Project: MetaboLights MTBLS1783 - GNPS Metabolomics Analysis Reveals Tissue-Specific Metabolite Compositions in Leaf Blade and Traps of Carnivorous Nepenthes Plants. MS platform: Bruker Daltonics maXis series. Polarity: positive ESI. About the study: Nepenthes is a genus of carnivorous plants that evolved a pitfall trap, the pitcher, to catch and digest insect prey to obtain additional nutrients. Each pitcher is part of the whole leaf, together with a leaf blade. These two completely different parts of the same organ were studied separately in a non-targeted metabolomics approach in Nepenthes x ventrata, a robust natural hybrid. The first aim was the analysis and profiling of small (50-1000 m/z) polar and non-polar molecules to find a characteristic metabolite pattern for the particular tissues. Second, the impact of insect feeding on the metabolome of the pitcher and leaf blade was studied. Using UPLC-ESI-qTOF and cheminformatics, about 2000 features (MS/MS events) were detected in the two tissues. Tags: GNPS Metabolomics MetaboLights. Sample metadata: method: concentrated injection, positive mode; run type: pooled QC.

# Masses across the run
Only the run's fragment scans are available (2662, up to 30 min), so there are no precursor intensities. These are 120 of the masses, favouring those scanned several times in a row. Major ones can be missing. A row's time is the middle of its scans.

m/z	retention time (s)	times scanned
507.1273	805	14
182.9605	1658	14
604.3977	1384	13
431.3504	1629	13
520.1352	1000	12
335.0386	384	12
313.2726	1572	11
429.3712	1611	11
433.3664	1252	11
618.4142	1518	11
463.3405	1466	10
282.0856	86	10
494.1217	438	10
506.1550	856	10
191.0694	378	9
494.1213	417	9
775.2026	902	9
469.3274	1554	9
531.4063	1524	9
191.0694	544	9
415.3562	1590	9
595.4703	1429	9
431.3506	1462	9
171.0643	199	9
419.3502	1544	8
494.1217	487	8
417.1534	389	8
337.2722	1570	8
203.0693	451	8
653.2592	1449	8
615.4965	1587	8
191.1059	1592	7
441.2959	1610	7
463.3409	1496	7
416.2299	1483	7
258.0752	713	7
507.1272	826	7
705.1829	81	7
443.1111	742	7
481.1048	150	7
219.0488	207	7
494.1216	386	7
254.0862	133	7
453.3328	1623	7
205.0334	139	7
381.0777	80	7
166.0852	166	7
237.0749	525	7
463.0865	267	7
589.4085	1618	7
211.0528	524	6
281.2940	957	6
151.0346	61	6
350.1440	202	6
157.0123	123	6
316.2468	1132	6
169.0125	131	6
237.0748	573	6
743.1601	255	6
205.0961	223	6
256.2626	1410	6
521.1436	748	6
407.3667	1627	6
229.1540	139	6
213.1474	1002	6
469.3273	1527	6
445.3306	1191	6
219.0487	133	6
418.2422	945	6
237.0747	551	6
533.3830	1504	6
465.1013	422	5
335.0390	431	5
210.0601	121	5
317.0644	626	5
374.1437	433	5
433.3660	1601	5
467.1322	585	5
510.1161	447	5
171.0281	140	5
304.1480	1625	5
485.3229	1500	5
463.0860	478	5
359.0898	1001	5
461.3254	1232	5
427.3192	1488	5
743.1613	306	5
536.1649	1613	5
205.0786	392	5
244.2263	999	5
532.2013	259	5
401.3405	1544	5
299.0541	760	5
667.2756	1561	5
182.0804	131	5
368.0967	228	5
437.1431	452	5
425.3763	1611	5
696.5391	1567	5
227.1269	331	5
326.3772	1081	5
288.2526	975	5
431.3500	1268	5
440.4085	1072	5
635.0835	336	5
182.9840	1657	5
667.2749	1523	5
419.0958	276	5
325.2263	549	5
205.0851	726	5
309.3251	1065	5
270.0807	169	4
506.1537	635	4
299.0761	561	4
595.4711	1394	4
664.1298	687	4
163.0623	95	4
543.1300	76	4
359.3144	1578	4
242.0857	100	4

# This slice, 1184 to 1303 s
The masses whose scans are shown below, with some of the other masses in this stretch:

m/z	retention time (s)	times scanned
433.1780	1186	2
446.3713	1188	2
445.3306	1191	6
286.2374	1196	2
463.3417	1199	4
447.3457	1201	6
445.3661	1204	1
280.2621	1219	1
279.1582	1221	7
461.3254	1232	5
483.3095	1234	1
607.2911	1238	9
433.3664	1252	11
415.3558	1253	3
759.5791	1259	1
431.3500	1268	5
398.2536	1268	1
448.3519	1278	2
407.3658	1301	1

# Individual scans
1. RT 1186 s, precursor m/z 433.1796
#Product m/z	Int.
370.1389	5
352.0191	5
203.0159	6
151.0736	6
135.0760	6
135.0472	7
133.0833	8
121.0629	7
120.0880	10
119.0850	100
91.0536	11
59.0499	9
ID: By mass alone: 119.0850 C9H11+, 91.0536 C7H7+.

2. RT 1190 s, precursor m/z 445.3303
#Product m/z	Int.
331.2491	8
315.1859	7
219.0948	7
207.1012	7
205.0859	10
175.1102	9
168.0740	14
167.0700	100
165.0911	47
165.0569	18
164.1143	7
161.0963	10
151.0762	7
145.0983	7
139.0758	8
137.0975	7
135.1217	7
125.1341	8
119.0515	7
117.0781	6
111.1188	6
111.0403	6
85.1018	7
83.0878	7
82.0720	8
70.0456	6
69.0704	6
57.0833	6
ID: Best ion formula, uncertain: C28H45O4+.
Fragment ions:
- 69.0704 = C5H9+
- 85.1018 = C6H13+
- 139.0758 = C8H11O2+
- 161.0963 = C11H13O+
- 165.0911 = C10H13O2+
- 167.0700 = C9H11O3+
- 205.0859 = C12H13O3+
- 207.1012 = C12H15O3+

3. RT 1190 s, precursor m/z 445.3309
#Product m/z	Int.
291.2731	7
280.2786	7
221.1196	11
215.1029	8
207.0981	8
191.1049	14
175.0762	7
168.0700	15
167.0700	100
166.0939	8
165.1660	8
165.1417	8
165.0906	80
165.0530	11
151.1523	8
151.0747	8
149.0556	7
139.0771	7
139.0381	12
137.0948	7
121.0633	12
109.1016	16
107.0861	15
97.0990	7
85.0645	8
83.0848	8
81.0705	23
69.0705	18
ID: Best ion formula, uncertain: C28H45O4+.
Fragment ions:
- 69.0705 = C5H9+
- 81.0705 = C6H9+
- 83.0848 = C6H11+
- 85.0645 = C5H9O+
- 107.0861 = C8H11+
- 109.1016 = C8H13+
- 139.0381 = C7H7O3+
- 151.0747 = C9H11O2+
- 165.0906 = C10H13O2+
- 167.0700 = C9H11O3+

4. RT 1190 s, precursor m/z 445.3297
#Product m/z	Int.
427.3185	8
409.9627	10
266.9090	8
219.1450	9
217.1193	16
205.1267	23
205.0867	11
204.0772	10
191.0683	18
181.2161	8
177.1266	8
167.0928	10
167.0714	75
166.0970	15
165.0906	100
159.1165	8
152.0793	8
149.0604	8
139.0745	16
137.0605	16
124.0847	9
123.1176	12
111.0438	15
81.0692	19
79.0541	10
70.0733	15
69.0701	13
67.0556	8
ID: The ion is C28H45O4+.

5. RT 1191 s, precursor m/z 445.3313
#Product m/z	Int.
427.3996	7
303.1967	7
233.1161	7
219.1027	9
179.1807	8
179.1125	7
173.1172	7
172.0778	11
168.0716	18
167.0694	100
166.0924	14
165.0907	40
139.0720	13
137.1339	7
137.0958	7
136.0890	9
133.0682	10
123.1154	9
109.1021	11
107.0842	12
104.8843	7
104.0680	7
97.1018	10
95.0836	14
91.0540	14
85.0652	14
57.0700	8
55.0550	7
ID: The ion is C28H45O4+. This scan alone may not settle the call.
Fragment ions:
- 55.0550 = C4H7+
- 57.0700 = C4H9+
- 85.0652 = C5H9O+
- 91.0540 = C7H7+
- 97.1018 = C7H13+
- 137.0958 = C9H13O+
- 165.0907 = C10H13O2+
- 167.0694 = C9H11O3+
- 173.1172 = C9H17O3+
- 233.1161 = C14H17O3+

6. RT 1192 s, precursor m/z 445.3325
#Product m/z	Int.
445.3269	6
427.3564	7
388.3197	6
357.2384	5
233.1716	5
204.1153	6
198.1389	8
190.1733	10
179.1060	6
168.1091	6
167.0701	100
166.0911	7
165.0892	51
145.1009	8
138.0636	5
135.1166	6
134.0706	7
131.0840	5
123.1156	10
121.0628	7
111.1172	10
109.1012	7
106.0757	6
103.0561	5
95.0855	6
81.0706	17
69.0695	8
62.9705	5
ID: By mass alone: 145.1009 C11H13+, 135.1166 C10H15+, 134.0706 C7H8N3+, 111.1172 C8H15+, 109.1012 C8H13+, 95.0855 C7H11+, 69.0695 C5H9+.

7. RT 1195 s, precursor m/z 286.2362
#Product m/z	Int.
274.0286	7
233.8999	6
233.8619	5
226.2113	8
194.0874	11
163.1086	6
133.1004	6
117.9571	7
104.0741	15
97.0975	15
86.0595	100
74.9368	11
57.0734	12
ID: [M+H]+ of C16H31NO3; a weak lead is GABA-C12:0, CCCCCCCCCCCC(=O)NCCCC(=O)O or something close to it.
Chance of each structure for C16H31NO3 [M+H]+:
- GABA-C12:0, CCCCCCCCCCCC(=O)NCCCC(=O)O: 13%
- none of these: 87%
Fragment ions:
- 86.0595 = C4H8NO+
- 133.1004 = C10H13+

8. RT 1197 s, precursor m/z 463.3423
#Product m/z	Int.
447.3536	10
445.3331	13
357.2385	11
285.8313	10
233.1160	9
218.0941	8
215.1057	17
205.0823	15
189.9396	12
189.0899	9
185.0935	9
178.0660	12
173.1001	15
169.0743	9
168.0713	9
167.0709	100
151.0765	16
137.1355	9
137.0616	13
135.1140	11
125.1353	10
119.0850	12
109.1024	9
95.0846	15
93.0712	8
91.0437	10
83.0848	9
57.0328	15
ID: The ion is C28H47O5+. This scan alone may not settle the call.
Fragment ions:
- 57.0328 = C3H5O+
- 83.0848 = C6H11+
- 95.0846 = C7H11+
- 119.0850 = C9H11+
- 167.0709 = C9H11O3+
- 189.0899 = C12H13O2+
- 215.1057 = C14H15O2+
- 233.1160 = C14H17O3+

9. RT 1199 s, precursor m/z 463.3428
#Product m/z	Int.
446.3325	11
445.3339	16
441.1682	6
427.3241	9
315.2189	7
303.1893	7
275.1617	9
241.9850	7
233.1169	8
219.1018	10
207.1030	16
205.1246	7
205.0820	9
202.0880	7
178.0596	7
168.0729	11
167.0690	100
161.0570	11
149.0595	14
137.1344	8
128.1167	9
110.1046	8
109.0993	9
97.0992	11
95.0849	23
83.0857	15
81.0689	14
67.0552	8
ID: C28H47O5+; most likely C28H46O5 as [M+H]+. No structure assigned. This scan alone may not settle the call.
Fragment ions:
- 81.0689 = C6H9+
- 83.0857 = C6H11+
- 95.0849 = C7H11+
- 149.0595 = C9H9O2+
- 167.0690 = C9H11O3+
- 219.1018 = C13H15O3+
- 233.1169 = C14H17O3+

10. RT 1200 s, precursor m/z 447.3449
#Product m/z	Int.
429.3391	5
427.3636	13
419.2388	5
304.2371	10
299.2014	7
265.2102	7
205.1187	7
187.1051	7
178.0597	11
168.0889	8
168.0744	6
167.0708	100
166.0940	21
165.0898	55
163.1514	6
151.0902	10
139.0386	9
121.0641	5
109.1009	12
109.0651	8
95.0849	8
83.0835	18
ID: Best ion formula, uncertain: C28H47O4+.
Fragment ions:
- 95.0849 = C7H11+
- 109.0651 = C7H9O+
- 109.1009 = C8H13+
- 121.0641 = C8H9O+
- 139.0386 = C7H7O3+
- 165.0898 = C10H13O2+
- 167.0708 = C9H11O3+

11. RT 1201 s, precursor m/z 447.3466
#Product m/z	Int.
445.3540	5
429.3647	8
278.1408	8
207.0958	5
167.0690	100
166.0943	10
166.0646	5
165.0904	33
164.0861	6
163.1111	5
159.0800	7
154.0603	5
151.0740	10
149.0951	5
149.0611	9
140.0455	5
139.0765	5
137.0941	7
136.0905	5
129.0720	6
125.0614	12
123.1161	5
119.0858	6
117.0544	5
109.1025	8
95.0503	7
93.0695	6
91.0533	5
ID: Best ion formula, uncertain: C28H47O4+. This scan alone may not settle the call.
Fragment ions:
- 91.0533 = C7H7+
- 93.0695 = C7H9+
- 117.0544 = C5H9O3+
- 119.0858 = C9H11+
- 123.1161 = C9H15+
- 149.0951 = C10H13O+
- 159.0800 = C11H11O+
- 163.1111 = C11H15O+
- 165.0904 = C10H13O2+
- 167.0690 = C9H11O3+

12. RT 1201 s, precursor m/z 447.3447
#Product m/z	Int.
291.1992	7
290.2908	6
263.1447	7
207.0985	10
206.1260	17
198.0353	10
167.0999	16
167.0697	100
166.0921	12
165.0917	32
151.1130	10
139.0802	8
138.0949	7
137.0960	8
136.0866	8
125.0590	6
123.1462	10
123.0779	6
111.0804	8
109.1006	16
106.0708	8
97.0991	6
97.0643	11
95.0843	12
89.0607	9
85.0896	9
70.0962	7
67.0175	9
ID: Best ion formula, uncertain: C28H47O4+. This scan alone may not settle the call.
Fragment ions:
- 67.0175 = C4H3O+
- 97.0643 = C6H9O+
- 109.1006 = C8H13+
- 111.0804 = C7H11O+
- 125.0590 = C7H9O2+
- 137.0960 = C9H13O+
- 165.0917 = C10H13O2+
- 167.0697 = C9H11O3+

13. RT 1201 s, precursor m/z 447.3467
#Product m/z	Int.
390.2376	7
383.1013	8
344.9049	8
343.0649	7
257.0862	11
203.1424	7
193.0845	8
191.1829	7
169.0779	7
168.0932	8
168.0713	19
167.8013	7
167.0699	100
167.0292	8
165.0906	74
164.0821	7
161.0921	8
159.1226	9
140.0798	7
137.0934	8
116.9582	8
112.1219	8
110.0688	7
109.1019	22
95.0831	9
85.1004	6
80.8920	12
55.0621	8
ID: Best ion formula, uncertain: C28H47O4+. This scan alone may not settle the call.
Fragment ions:
- 85.1004 = C6H13+
- 109.1019 = C8H13+
- 165.0906 = C10H13O2+
- 167.0699 = C9H11O3+
- 203.1424 = C14H19O+

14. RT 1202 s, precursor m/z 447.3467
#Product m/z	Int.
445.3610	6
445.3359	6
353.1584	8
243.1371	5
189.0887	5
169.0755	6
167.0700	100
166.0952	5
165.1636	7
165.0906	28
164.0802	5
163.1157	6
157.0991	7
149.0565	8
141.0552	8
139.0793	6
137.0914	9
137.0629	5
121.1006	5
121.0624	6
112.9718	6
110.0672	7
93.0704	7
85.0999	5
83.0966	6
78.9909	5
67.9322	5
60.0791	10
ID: Best ion formula, uncertain: C28H47O4+. This scan alone may not settle the call.
Fragment ions:
- 93.0704 = C7H9+
- 121.1006 = C9H13+
- 141.0552 = C7H9O3+
- 165.0906 = C10H13O2+
- 165.1636 = C12H21+
- 167.0700 = C9H11O3+
- 243.1371 = C16H19O2+

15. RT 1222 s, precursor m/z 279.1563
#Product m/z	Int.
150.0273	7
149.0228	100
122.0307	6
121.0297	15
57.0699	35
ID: Best ion formula, uncertain: C14H24NaO4+. This scan alone may not settle the call.

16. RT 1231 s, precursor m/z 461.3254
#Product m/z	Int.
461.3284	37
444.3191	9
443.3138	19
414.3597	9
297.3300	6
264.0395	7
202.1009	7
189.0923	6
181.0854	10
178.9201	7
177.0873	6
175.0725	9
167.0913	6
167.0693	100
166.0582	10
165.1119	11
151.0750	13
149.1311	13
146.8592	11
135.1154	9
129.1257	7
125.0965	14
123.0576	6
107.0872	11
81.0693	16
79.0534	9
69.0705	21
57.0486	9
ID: Best ion formula, uncertain: C28H45O5+.
Fragment ions:
- 69.0705 = C5H9+
- 79.0534 = C6H7+
- 81.0693 = C6H9+
- 125.0965 = C8H13O+
- 151.0750 = C9H11O2+
- 165.1119 = C7H17O4+
- 167.0693 = C9H11O3+
- 167.0913 = C6H15O5+
- 181.0854 = C10H13O3+
- 443.3138 = C28H43O4+
- 461.3284 = precursor

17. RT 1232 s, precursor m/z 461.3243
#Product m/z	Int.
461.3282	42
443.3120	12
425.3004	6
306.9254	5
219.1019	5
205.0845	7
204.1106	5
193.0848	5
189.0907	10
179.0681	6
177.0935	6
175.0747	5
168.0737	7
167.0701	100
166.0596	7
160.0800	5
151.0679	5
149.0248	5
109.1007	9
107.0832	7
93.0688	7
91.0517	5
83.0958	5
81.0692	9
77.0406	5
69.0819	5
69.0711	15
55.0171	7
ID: The ion is C28H45O5+.
Fragment ions:
- 55.0171 = C3H3O+
- 81.0692 = C6H9+
- 93.0688 = C7H9+
- 109.1007 = C8H13+
- 167.0701 = C9H11O3+
- 175.0747 = C11H11O2+
- 189.0907 = C12H13O2+
- 193.0848 = C11H13O3+
- 219.1019 = C13H15O3+
- 461.3282 = precursor

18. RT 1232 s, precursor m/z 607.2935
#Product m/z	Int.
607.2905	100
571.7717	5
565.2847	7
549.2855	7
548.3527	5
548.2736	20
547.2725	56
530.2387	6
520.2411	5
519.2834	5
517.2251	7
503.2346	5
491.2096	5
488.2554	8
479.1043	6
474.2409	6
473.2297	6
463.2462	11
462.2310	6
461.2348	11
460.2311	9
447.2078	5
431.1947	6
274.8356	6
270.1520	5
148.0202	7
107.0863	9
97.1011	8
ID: Neutral losses: C2H2O to 565.2847, C2H4O2 to 547.2725. By mass alone: 97.1011 C7H13+.

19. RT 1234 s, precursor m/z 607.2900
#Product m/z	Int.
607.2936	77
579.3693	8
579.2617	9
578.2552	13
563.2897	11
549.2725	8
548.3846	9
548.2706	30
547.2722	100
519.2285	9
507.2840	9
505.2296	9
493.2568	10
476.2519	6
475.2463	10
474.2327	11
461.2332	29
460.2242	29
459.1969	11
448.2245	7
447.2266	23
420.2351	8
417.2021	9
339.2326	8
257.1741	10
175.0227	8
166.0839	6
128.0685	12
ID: Best ion formula, uncertain: C36H39N4O5+.

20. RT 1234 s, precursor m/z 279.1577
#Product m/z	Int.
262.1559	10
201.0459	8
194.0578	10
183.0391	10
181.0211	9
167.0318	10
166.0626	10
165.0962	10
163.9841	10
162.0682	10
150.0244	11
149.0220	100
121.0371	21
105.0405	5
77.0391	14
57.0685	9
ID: C16H23O4+; most likely C16H22O4 as [M+H]+. No structure assigned.

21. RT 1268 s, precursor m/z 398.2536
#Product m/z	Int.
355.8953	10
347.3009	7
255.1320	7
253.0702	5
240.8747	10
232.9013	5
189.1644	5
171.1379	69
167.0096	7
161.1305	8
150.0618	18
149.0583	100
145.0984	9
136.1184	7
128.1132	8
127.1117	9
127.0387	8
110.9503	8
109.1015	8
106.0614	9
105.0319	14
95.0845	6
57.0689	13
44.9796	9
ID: By mass alone: 171.1379 C10H19O2+, 127.1117 C8H15O+, 127.0387 C6H7O3+, 109.1015 C8H13+.

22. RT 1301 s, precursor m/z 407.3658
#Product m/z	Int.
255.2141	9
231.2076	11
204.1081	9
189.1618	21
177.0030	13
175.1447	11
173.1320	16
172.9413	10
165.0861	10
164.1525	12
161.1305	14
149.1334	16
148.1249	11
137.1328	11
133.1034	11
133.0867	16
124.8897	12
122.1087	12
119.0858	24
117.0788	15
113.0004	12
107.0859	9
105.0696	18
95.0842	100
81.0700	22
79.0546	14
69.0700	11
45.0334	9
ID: Best ion formula, uncertain: C30H47+.

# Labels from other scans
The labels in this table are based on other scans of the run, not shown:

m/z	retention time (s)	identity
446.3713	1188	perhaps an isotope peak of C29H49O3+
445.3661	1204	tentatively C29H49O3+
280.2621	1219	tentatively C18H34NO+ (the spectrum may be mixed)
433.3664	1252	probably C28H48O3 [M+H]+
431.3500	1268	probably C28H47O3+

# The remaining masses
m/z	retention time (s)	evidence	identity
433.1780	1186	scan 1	unknown
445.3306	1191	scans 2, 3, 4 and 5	tentatively C28H45O4+
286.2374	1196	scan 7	tentatively GABA-C12:0 or an isomer, C16H31NO3 [M+H]+
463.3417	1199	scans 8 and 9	probably C28H46O5 [M+H]+
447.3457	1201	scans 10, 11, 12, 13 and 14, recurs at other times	tentatively C28H47O4+ (perhaps background, or a peak's tail)
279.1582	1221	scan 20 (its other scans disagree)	probably C16H22O4 [M+H]+
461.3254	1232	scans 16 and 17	tentatively C28H45O5+
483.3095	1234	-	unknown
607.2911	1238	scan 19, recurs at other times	tentatively C36H39N4O5+ (perhaps background, or a peak's tail)
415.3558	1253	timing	probably [M+H-H2O]+ of the molecule that gives 433.3664 (C28H48O3)
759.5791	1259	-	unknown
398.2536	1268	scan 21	unknown
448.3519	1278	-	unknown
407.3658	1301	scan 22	tentatively C30H47+

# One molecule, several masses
- At 1252 s, 2 masses probably come from one molecule, C28H48O3: 433.3664 [M+H]+ and 415.3558 [M+H-H2O]+.